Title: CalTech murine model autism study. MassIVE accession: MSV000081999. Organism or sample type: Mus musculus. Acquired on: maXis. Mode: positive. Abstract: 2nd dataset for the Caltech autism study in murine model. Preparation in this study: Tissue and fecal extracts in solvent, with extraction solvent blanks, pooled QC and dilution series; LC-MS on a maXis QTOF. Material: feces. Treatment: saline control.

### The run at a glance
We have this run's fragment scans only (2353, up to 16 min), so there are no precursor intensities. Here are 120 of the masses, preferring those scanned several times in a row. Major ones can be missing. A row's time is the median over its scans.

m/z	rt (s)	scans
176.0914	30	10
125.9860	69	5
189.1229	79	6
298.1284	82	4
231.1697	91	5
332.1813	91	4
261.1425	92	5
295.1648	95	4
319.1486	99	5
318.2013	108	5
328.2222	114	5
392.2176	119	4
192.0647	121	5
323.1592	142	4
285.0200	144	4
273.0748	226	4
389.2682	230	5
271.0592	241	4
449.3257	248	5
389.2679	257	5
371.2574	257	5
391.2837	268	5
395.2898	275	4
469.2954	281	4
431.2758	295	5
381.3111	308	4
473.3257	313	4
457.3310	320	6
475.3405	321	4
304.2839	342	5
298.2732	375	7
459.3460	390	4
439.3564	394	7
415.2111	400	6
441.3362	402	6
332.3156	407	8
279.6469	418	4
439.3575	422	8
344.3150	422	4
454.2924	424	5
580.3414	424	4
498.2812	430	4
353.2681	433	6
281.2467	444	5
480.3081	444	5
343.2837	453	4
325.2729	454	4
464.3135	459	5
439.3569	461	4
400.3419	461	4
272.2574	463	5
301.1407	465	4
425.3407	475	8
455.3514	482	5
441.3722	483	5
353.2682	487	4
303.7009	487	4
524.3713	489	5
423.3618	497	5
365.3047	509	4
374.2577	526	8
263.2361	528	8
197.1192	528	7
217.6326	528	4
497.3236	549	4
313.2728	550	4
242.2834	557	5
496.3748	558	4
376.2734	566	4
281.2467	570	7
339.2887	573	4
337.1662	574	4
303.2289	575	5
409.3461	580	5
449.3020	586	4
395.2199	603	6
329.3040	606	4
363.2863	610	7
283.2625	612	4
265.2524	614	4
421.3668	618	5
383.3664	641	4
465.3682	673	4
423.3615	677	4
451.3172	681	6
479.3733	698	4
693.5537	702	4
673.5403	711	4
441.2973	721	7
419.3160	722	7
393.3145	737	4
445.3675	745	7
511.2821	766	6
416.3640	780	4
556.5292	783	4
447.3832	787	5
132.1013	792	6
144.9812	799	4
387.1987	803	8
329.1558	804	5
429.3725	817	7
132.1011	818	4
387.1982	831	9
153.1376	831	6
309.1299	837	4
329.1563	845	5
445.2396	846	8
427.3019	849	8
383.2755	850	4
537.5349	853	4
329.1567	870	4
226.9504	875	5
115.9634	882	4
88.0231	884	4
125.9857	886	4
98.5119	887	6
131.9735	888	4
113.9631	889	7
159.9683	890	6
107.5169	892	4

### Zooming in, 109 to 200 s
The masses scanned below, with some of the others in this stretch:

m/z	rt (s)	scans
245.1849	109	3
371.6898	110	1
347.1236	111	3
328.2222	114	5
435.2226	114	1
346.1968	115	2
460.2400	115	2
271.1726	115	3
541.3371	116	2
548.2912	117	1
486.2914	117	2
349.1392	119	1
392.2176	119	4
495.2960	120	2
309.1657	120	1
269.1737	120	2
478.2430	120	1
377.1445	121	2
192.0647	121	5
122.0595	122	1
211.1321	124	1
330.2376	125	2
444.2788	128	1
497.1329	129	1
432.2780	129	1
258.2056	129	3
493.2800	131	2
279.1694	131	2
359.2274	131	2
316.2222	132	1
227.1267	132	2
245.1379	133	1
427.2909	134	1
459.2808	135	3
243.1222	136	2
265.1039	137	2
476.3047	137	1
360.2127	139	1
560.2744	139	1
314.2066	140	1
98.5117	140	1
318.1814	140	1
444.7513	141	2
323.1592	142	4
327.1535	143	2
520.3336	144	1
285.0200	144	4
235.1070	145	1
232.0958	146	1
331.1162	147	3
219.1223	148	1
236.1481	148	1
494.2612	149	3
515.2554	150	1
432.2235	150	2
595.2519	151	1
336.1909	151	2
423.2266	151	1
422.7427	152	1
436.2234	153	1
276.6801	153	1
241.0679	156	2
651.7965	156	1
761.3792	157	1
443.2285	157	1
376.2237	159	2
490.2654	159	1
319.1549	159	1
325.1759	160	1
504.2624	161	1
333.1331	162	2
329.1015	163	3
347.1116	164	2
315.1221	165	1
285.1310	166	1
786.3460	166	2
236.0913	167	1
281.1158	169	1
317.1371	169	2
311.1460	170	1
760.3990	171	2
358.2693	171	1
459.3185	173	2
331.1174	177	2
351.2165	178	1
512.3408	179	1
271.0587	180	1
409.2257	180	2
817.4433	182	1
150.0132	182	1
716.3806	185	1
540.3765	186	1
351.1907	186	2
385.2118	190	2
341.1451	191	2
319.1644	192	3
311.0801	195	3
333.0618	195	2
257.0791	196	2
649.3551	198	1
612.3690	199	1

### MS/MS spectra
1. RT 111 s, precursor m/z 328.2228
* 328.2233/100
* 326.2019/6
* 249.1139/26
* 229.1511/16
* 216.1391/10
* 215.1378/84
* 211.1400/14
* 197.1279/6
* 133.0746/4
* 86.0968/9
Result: C16H30N3O4+; most likely C16H29N3O4 as [M+H]+. No structure assigned. Confidence 0.83.
Candidates for C16H29N3O4 [M+H]+, with the chance of each:
Ile-Pro-Val, CCC(C)C(N)C(=O)N1CCCC1C(=O)NC(C(=O)O)C(C)C 38%
Leu-Pro-Val, CC(C)CC(N)C(=O)N1CCCC1C(=O)NC(C(=O)O)C(C)C 5%
not listed 57%
Peak assignments:
328.2233 = C16H30N3O4+ (precursor)
215.1378 = C10H19N2O3+
197.1279 = C10H17N2O2+
133.0746 = C8H9N2+
86.0968 = C5H12N+

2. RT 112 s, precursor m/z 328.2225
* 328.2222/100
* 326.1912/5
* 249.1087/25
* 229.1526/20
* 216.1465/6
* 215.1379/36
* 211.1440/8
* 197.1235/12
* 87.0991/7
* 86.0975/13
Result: C16H30N3O4+; most likely C16H29N3O4 as [M+H]+. No structure assigned.

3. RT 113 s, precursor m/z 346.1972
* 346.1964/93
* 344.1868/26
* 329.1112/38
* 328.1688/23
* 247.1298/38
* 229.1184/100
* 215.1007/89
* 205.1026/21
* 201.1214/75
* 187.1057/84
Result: Best ion formula, uncertain: C15H28N3O6+. A better scan would help confirm this.

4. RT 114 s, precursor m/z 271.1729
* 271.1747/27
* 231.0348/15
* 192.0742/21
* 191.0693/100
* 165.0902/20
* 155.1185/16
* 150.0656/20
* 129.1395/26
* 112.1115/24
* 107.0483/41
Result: By mass alone: 112.1115 C7H14N+. No confident formula. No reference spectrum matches.

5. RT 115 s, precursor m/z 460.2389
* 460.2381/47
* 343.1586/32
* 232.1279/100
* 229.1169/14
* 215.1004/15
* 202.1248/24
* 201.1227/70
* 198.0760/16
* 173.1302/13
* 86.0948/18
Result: Best ion formula, uncertain: C19H34N5O8+. Confidence 0.51.
Peak assignments:
460.2381 = C19H34N5O8+ (precursor)
343.1586 = C14H23N4O6+
232.1279 = C9H18N3O4+
229.1169 = C10H17N2O4+
215.1004 = C7H13N5O3+•
201.1227 = C9H17N2O3+

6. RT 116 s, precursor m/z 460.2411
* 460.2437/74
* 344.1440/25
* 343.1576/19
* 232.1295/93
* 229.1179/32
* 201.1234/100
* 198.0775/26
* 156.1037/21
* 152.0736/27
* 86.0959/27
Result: By mass alone: 86.0959 C5H12N+. Possible markers: 86.0959 (leucine or isoleucine immonium). No confident formula. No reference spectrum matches.

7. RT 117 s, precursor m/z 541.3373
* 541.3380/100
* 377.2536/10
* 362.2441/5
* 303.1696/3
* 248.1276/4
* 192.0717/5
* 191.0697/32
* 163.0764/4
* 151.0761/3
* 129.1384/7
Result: C30H45N4O5+; most likely C30H44N4O5 as [M+H]+. No structure assigned. Confidence 0.86.
Peak assignments:
541.3380 = C30H45N4O5+ (precursor)
377.2536 = C20H33N4O3+
303.1696 = C17H23N2O3+
248.1276 = C14H18NO3+
191.0697 = C11H11O3+
129.1384 = C7H17N2+

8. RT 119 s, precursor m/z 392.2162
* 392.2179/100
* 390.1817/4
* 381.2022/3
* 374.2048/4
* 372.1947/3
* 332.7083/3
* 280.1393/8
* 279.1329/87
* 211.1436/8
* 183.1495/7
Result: Best ion formula, uncertain: C20H30N3O5+. Confidence 0.64.
Candidates for C20H29N3O5 [M+H]+, with the chance of each:
Ile-Pro-Tyr, CCC(C)C(N)C(=O)N1CCCC1C(=O)NC(Cc1ccc(O)cc1)C(=O)O 21%
Leu-Pro-Tyr, CC(C)CC(N)C(=O)N1CCCC1C(=O)NC(Cc1ccc(O)cc1)C(=O)O 19%
CCC(C)C(N)C(=O)N1CCCC1C(=O)NC(Cc1ccccc1O)C(=O)O (in silico) 3%
not listed 57%
Peak assignments:
392.2179 = C20H30N3O5+ (precursor)
374.2048 = C20H28N3O4+ (loss of H2O)
279.1329 = C14H19N2O4+
211.1436 = C11H19N2O2+

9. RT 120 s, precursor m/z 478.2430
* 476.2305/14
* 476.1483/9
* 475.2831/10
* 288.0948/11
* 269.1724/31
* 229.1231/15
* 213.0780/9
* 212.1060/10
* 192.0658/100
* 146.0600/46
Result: Best ion formula, uncertain: C25H36NO8+. Confidence 0.61.
Candidates for C25H35NO8 [M+H]+, with the chance of each:
CCCCCCC(=O)Nc1cc2ccc(OC3OC(C)(C)C(OC)C(O)C3O)c(C)c2oc1=O 10%
not listed 90%
Peak assignments:
212.1060 = C14H14NO+
192.0658 = C10H10NO3+
146.0600 = C9H8NO+

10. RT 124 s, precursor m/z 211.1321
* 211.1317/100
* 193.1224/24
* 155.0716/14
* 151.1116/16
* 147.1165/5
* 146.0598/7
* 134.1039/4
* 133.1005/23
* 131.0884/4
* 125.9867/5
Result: Ion formula C12H19O3+; adduct and structure open. Confidence 1.00.
Candidates for C12H18O3 [M+H]+, with the chance of each:
Jasmonic acid, CCC=CCC1C(=O)CCC1CC(=O)O 35%
not listed 65%
Peak assignments:
211.1317 = C12H19O3+ (precursor)
193.1224 = C12H17O2+ (loss of H2O)
151.1116 = C10H15O+ (loss of C2H4O2)
147.1165 = C11H15+ (loss of CH2O2 + H2O)
133.1005 = C10H13+ (loss of C2H6O3)

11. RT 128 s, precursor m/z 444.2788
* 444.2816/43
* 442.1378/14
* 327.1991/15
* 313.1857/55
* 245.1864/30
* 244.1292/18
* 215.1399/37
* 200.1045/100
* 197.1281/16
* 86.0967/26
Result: By mass alone: 86.0967 C5H12N+. Possible markers: 86.0967 (leucine or isoleucine immonium). No confident formula. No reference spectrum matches.

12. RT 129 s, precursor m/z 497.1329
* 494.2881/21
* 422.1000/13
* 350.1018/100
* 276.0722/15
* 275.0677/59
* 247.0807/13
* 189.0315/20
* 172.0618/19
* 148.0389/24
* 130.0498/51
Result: C20H25N4O9S+; most likely C20H24N4O9S as [M+H]+. No structure assigned. Confidence 0.77. Class: Carboxylic acids and derivatives.
Peak assignments:
422.1000 = C18H20N3O7S+ (loss of C2H5NO2)
275.0677 = C10H15N2O5S+
189.0315 = C6H9N2O3S+
172.0618 = C10H8N2O+•
148.0389 = C8H6NO2+
130.0498 = C5H8NO3+

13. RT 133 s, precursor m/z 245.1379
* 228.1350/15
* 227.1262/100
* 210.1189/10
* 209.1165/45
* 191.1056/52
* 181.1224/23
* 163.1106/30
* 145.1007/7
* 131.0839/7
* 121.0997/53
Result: C12H21O5+; most likely C12H20O5 as [M+H]+. No structure assigned. Confidence 0.95.
Peak assignments:
227.1262 = C12H19O4+ (loss of H2O)
209.1165 = C12H17O3+ (loss of 2 H2O)
191.1056 = C12H15O2+ (loss of 3 H2O)
181.1224 = C11H17O2+ (loss of CH2O2 + H2O)
163.1106 = C11H15O+
145.1007 = C11H13+
121.0997 = C9H13+

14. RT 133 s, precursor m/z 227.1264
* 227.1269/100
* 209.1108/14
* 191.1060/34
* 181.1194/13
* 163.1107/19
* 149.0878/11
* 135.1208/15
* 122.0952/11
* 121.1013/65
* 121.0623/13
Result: Appears at about the same time as scan 13, and the two masses fit one molecule, C12H20O5, as [M+H]+ there and [M+H-H2O]+ here. The ion is then C12H19O4+.

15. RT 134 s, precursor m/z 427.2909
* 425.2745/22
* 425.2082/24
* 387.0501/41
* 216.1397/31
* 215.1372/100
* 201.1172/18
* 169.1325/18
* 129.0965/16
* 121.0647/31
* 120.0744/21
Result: By mass alone: 121.0647 C8H9O+. No confident formula. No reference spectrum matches.

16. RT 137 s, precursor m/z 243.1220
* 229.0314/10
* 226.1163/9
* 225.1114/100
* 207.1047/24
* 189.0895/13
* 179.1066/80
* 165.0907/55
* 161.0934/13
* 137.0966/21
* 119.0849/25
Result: Ion formula C12H19O5+; adduct and structure open. Another ion of the same compound would help confirm this. Confidence 0.98.
Peak assignments:
225.1114 = C12H17O4+ (loss of H2O)
189.0895 = C12H13O2+ (loss of 3 H2O)
179.1066 = C11H15O2+ (loss of CH2O2 + H2O)
165.0907 = C10H13O2+ (loss of C2H6O3)
119.0849 = C9H11+

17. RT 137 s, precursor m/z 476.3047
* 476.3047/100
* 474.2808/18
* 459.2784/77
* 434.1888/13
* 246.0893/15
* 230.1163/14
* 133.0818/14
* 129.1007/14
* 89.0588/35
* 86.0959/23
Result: Best ion formula, uncertain: C20H46NO11+.

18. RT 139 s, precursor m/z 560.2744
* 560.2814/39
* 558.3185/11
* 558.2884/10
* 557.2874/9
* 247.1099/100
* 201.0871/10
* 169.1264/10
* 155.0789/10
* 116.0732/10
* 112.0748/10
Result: No confident formula. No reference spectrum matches.

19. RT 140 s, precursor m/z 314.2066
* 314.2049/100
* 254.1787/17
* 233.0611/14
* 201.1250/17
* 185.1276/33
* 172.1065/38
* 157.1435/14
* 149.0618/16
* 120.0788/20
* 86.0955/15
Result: Best ion formula, uncertain: C15H28N3O4+. Another ion of the same compound would help confirm this.

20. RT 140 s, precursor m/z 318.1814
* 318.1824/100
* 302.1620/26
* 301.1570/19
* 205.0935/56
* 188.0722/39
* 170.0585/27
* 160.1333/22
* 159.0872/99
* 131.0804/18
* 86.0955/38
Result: By mass alone: 131.0804 C5H11N2O2+, 86.0955 C5H12N+. Possible markers: 86.0955 (leucine or isoleucine immonium). No confident formula. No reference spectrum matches.

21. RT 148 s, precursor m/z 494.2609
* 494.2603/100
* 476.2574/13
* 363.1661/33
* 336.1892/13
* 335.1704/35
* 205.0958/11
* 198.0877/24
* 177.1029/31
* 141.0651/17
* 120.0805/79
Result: C23H36N5O7+; most likely C23H35N5O7 as [M+H]+. No structure assigned. Confidence 0.94. Class: Polypeptides.
Peak assignments:
494.2603 = C23H36N5O7+ (precursor)
336.1892 = C17H26N3O4+
335.1704 = C16H23N4O4+
205.0958 = C11H13N2O2+
198.0877 = C10H14O4+•
141.0651 = C6H9N2O2+
120.0805 = C8H10N+

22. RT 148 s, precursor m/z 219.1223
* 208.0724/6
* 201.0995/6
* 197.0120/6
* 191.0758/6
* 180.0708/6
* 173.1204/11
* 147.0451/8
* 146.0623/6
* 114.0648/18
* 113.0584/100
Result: Best ion formula, uncertain: C10H19O5+. This spectrum alone may not be enough to confirm it. Confidence 0.83.
Peak assignments:
113.0584 = C6H9O2+

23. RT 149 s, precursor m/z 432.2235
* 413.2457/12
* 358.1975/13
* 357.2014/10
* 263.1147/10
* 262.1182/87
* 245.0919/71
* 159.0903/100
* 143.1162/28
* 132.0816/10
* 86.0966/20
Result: Best ion formula, uncertain: C21H30N5O5+. Confidence 0.59.
Peak assignments:
358.1975 = C19H26N4O3+•
263.1147 = C14H17NO4+•
262.1182 = C13H16N3O3+
245.0919 = C13H13N2O3+
159.0903 = C10H11N2+
86.0966 = C5H12N+

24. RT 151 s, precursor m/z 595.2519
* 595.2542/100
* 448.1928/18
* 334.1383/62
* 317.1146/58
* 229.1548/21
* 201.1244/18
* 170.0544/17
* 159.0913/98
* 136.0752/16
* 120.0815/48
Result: By mass alone: 159.0913 C10H11N2+, 136.0752 C8H10NO+. Possible markers: 159.0913 (tryptophan immonium), 136.0752 (tyrosine immonium). No confident formula. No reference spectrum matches.

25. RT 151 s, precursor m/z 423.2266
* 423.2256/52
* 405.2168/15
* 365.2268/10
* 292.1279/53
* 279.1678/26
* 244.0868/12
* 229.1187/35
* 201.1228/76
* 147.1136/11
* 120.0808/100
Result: By mass alone: 120.0808 C8H10N+. Possible markers: 120.0808 (phenylalanine immonium). No confident formula. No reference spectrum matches.

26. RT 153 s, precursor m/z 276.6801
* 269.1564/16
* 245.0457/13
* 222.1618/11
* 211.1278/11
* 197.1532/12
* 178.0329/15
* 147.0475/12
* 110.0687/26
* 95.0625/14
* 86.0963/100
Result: No confident formula. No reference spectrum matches.

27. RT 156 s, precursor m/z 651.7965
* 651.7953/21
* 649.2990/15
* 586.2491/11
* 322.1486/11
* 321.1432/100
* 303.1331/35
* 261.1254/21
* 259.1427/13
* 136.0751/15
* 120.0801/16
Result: By mass alone: 136.0751 C8H10NO+, 120.0801 C8H10N+. Possible markers: 136.0751 (tyrosine immonium), 120.0801 (phenylalanine immonium). No confident formula. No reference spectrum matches.

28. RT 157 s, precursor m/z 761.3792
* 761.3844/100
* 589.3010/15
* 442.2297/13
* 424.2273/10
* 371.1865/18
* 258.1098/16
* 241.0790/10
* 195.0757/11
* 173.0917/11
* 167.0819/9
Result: C35H53N8O11+; most likely C35H52N8O11 as [M+H]+. No structure assigned. A better scan would help confirm this. Confidence 0.74.
Peak assignments:
761.3844 = C35H53N8O11+ (precursor)
589.3010 = C33H41N4O6+
258.1098 = C13H14N4O2+•
195.0757 = C9H11N2O3+
173.0917 = C7H13N2O3+

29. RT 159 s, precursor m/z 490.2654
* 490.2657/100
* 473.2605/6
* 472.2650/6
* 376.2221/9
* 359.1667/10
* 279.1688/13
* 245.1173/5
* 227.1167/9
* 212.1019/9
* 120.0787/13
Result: Best ion formula, uncertain: C24H36N5O6+. This spectrum alone may not be enough to confirm it.

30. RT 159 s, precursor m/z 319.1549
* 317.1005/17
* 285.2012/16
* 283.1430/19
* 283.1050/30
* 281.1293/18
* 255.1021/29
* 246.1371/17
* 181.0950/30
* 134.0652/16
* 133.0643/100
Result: No confident formula. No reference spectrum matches.

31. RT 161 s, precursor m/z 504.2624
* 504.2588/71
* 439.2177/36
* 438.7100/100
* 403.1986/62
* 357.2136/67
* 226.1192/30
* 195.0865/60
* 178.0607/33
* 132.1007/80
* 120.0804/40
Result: By mass alone: 120.0804 C8H10N+. Possible markers: 120.0804 (phenylalanine immonium). No confident formula. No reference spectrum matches.

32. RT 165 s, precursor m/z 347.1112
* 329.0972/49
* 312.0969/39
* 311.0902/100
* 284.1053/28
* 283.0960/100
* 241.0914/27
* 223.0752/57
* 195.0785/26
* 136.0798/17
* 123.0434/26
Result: C18H19O7+; most likely C18H18O7 as [M+H]+. No structure assigned.

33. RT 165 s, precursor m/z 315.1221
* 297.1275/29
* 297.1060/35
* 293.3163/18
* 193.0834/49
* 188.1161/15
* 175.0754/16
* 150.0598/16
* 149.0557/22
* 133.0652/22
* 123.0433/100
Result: By mass alone: 123.0433 C7H7O2+. No confident formula. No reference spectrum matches.

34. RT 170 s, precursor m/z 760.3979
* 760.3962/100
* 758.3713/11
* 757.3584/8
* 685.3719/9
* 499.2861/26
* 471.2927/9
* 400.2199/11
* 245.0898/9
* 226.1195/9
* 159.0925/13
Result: No confident formula. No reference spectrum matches.

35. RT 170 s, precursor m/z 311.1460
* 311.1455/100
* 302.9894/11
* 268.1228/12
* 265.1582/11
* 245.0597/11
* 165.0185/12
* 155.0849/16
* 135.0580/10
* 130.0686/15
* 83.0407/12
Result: Best ion formula, uncertain: C14H24NaO6+. Another ion of the same compound would help confirm this.

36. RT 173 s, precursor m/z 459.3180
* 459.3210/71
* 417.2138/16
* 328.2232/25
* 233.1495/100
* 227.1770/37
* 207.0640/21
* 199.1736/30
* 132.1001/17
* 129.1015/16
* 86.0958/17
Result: By mass alone: 129.1015 C6H13N2O+, 86.0958 C5H12N+. Possible markers: 86.0958 (leucine or isoleucine immonium). No confident formula. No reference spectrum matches.

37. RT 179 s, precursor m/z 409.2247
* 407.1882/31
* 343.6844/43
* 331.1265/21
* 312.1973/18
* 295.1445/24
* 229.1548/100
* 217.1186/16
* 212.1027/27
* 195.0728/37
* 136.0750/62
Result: By mass alone: 136.0750 C8H10NO+. Possible markers: 136.0750 (tyrosine immonium). No confident formula. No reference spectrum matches.

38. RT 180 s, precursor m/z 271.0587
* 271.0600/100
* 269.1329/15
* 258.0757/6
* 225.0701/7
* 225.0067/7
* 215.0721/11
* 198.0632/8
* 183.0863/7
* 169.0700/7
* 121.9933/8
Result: Best ion formula, uncertain: C15H11O5+. A better scan would help confirm this.

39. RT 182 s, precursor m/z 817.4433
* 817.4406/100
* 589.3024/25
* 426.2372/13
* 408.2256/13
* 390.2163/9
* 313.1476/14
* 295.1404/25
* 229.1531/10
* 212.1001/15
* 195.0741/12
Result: Best ion formula, uncertain: C39H61N8O11+. Confidence 0.65.
Peak assignments:
817.4406 = C39H61N8O11+ (precursor)
408.2256 = C24H30N3O3+
390.2163 = C24H28N3O2+
313.1476 = C12H25O9+
295.1404 = C14H15N8+
229.1531 = C11H21N2O3+
195.0741 = C7H9N5O2+•

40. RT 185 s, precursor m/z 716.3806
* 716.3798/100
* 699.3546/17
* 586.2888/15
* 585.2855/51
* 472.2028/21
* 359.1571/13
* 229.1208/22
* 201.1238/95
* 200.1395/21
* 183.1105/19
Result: Precursor loses NH3 to 699.3546. No confident formula. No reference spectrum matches.

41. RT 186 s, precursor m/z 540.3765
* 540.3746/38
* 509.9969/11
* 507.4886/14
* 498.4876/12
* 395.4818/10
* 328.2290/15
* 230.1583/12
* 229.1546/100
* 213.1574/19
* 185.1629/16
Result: C27H50N5O6+; most likely C27H49N5O6 as [M+H]+. No structure assigned. A better scan would help confirm this. Confidence 0.74.
Peak assignments:
540.3746 = C27H50N5O6+ (precursor)
229.1546 = C11H21N2O3+

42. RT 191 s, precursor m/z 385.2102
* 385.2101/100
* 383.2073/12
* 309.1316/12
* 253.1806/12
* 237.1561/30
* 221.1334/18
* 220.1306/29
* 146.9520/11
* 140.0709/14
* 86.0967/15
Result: Best ion formula, uncertain: C22H29N2O4+. A better scan would help confirm this.

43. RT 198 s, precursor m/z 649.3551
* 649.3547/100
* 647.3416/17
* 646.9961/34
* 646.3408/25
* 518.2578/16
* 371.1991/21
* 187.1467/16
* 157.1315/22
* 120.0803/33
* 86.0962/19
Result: By mass alone: 120.0803 C8H10N+, 86.0962 C5H12N+. Possible markers: 120.0803 (phenylalanine immonium), 86.0962 (leucine or isoleucine immonium). No confident formula. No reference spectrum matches.

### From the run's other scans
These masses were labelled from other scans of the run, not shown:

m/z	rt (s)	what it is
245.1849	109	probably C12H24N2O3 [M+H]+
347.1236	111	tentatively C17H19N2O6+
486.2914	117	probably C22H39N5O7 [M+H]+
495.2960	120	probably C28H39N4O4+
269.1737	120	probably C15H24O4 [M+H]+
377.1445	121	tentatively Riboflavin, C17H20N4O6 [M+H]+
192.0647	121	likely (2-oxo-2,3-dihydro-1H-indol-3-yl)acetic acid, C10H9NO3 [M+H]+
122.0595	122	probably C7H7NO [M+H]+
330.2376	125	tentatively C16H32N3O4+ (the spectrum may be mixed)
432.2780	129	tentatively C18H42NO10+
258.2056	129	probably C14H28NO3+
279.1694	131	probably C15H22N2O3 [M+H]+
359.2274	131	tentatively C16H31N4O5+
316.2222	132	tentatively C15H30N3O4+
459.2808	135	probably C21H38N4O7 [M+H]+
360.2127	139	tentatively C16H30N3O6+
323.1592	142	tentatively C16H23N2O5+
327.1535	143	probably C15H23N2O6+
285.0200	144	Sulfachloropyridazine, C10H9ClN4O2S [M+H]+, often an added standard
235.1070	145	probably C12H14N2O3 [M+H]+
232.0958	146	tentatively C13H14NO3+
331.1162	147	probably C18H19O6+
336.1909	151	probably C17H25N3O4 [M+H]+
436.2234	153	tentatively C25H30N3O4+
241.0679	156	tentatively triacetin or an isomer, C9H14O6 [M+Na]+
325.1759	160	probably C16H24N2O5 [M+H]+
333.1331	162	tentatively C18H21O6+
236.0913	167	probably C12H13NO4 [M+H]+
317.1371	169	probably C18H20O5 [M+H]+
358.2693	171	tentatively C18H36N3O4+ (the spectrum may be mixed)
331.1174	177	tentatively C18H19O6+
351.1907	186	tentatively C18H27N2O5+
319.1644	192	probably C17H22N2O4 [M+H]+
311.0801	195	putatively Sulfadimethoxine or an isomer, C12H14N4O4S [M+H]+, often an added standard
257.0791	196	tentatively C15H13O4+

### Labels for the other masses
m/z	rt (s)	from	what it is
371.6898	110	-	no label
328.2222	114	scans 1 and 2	probably C16H29N3O4 [M+H]+
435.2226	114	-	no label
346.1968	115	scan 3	tentatively C15H28N3O6+
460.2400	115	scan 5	tentatively C19H34N5O8+
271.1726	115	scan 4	no label
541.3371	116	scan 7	probably C30H44N4O5 [M+H]+
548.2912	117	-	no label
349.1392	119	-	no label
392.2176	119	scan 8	tentatively C20H30N3O5+
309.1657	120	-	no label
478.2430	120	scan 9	tentatively C25H36NO8+
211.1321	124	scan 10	C12H19O3+
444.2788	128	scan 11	no label
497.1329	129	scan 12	probably C20H24N4O9S [M+H]+
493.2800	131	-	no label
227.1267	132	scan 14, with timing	probably [M+H-H2O]+ of the molecule that gives 245.1379 (C12H20O5)
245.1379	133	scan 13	probably C12H20O5 [M+H]+
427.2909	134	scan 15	no label
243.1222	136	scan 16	probably C12H19O5+
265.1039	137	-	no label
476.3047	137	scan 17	tentatively C20H46NO11+
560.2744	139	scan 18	no label
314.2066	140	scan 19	tentatively C15H28N3O4+
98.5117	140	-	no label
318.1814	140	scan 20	no label
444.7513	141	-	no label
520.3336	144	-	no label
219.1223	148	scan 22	tentatively C10H19O5+
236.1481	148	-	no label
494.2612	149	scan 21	probably C23H35N5O7 [M+H]+
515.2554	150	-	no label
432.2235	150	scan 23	tentatively C21H30N5O5+
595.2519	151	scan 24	no label
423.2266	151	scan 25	no label
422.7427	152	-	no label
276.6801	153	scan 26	no label
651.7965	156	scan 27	no label
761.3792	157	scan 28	probably C35H52N8O11 [M+H]+
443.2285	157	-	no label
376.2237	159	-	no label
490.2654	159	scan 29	tentatively C24H36N5O6+
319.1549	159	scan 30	no label
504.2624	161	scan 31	no label
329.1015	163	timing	probably [M+H-H2O]+ of the molecule that gives 347.1116 (C18H18O7)
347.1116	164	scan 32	probably C18H18O7 [M+H]+
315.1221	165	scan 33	no label
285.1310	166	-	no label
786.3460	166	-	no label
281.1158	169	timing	probably [M+H-2H2O]+ of the molecule that gives 317.1371 (C18H20O5)
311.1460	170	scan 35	tentatively C14H24NaO6+
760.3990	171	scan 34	no label
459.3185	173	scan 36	no label
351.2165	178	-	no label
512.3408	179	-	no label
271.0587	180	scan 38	tentatively C15H11O5+
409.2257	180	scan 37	no label
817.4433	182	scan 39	tentatively C39H61N8O11+
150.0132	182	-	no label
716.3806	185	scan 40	no label
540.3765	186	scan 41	probably C27H49N5O6 [M+H]+
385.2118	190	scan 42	tentatively C22H29N2O4+
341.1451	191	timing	probably [M+Na]+ of the molecule that gives 319.1644 (C17H22N2O4)
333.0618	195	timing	probably [M+Na]+ of the molecule that gives 311.0801 (putatively Sulfadimethoxine or an isomer), often an added standard
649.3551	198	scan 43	no label
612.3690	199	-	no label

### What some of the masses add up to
- At 133 s, 2 masses probably come from one molecule, C12H20O5: 245.1379 [M+H]+ and 227.1267 [M+H-H2O]+.
- At 164 s, 2 masses probably come from one molecule, C18H18O7: 347.1116 [M+H]+ and 329.1015 [M+H-H2O]+.
- At 169 s, 2 masses probably come from one molecule, C18H20O5: 317.1371 [M+H]+ and 281.1158 [M+H-2H2O]+.
- At 192 s, 2 masses probably come from one molecule, C17H22N2O4: 319.1644 [M+H]+ and 341.1451 [M+Na]+.
- At 195 s, 2 masses probably come from one molecule, putatively Sulfadimethoxine or an isomer (C12H14N4O4S), often an added standard: 311.0801 [M+H]+ and 333.0618 [M+Na]+.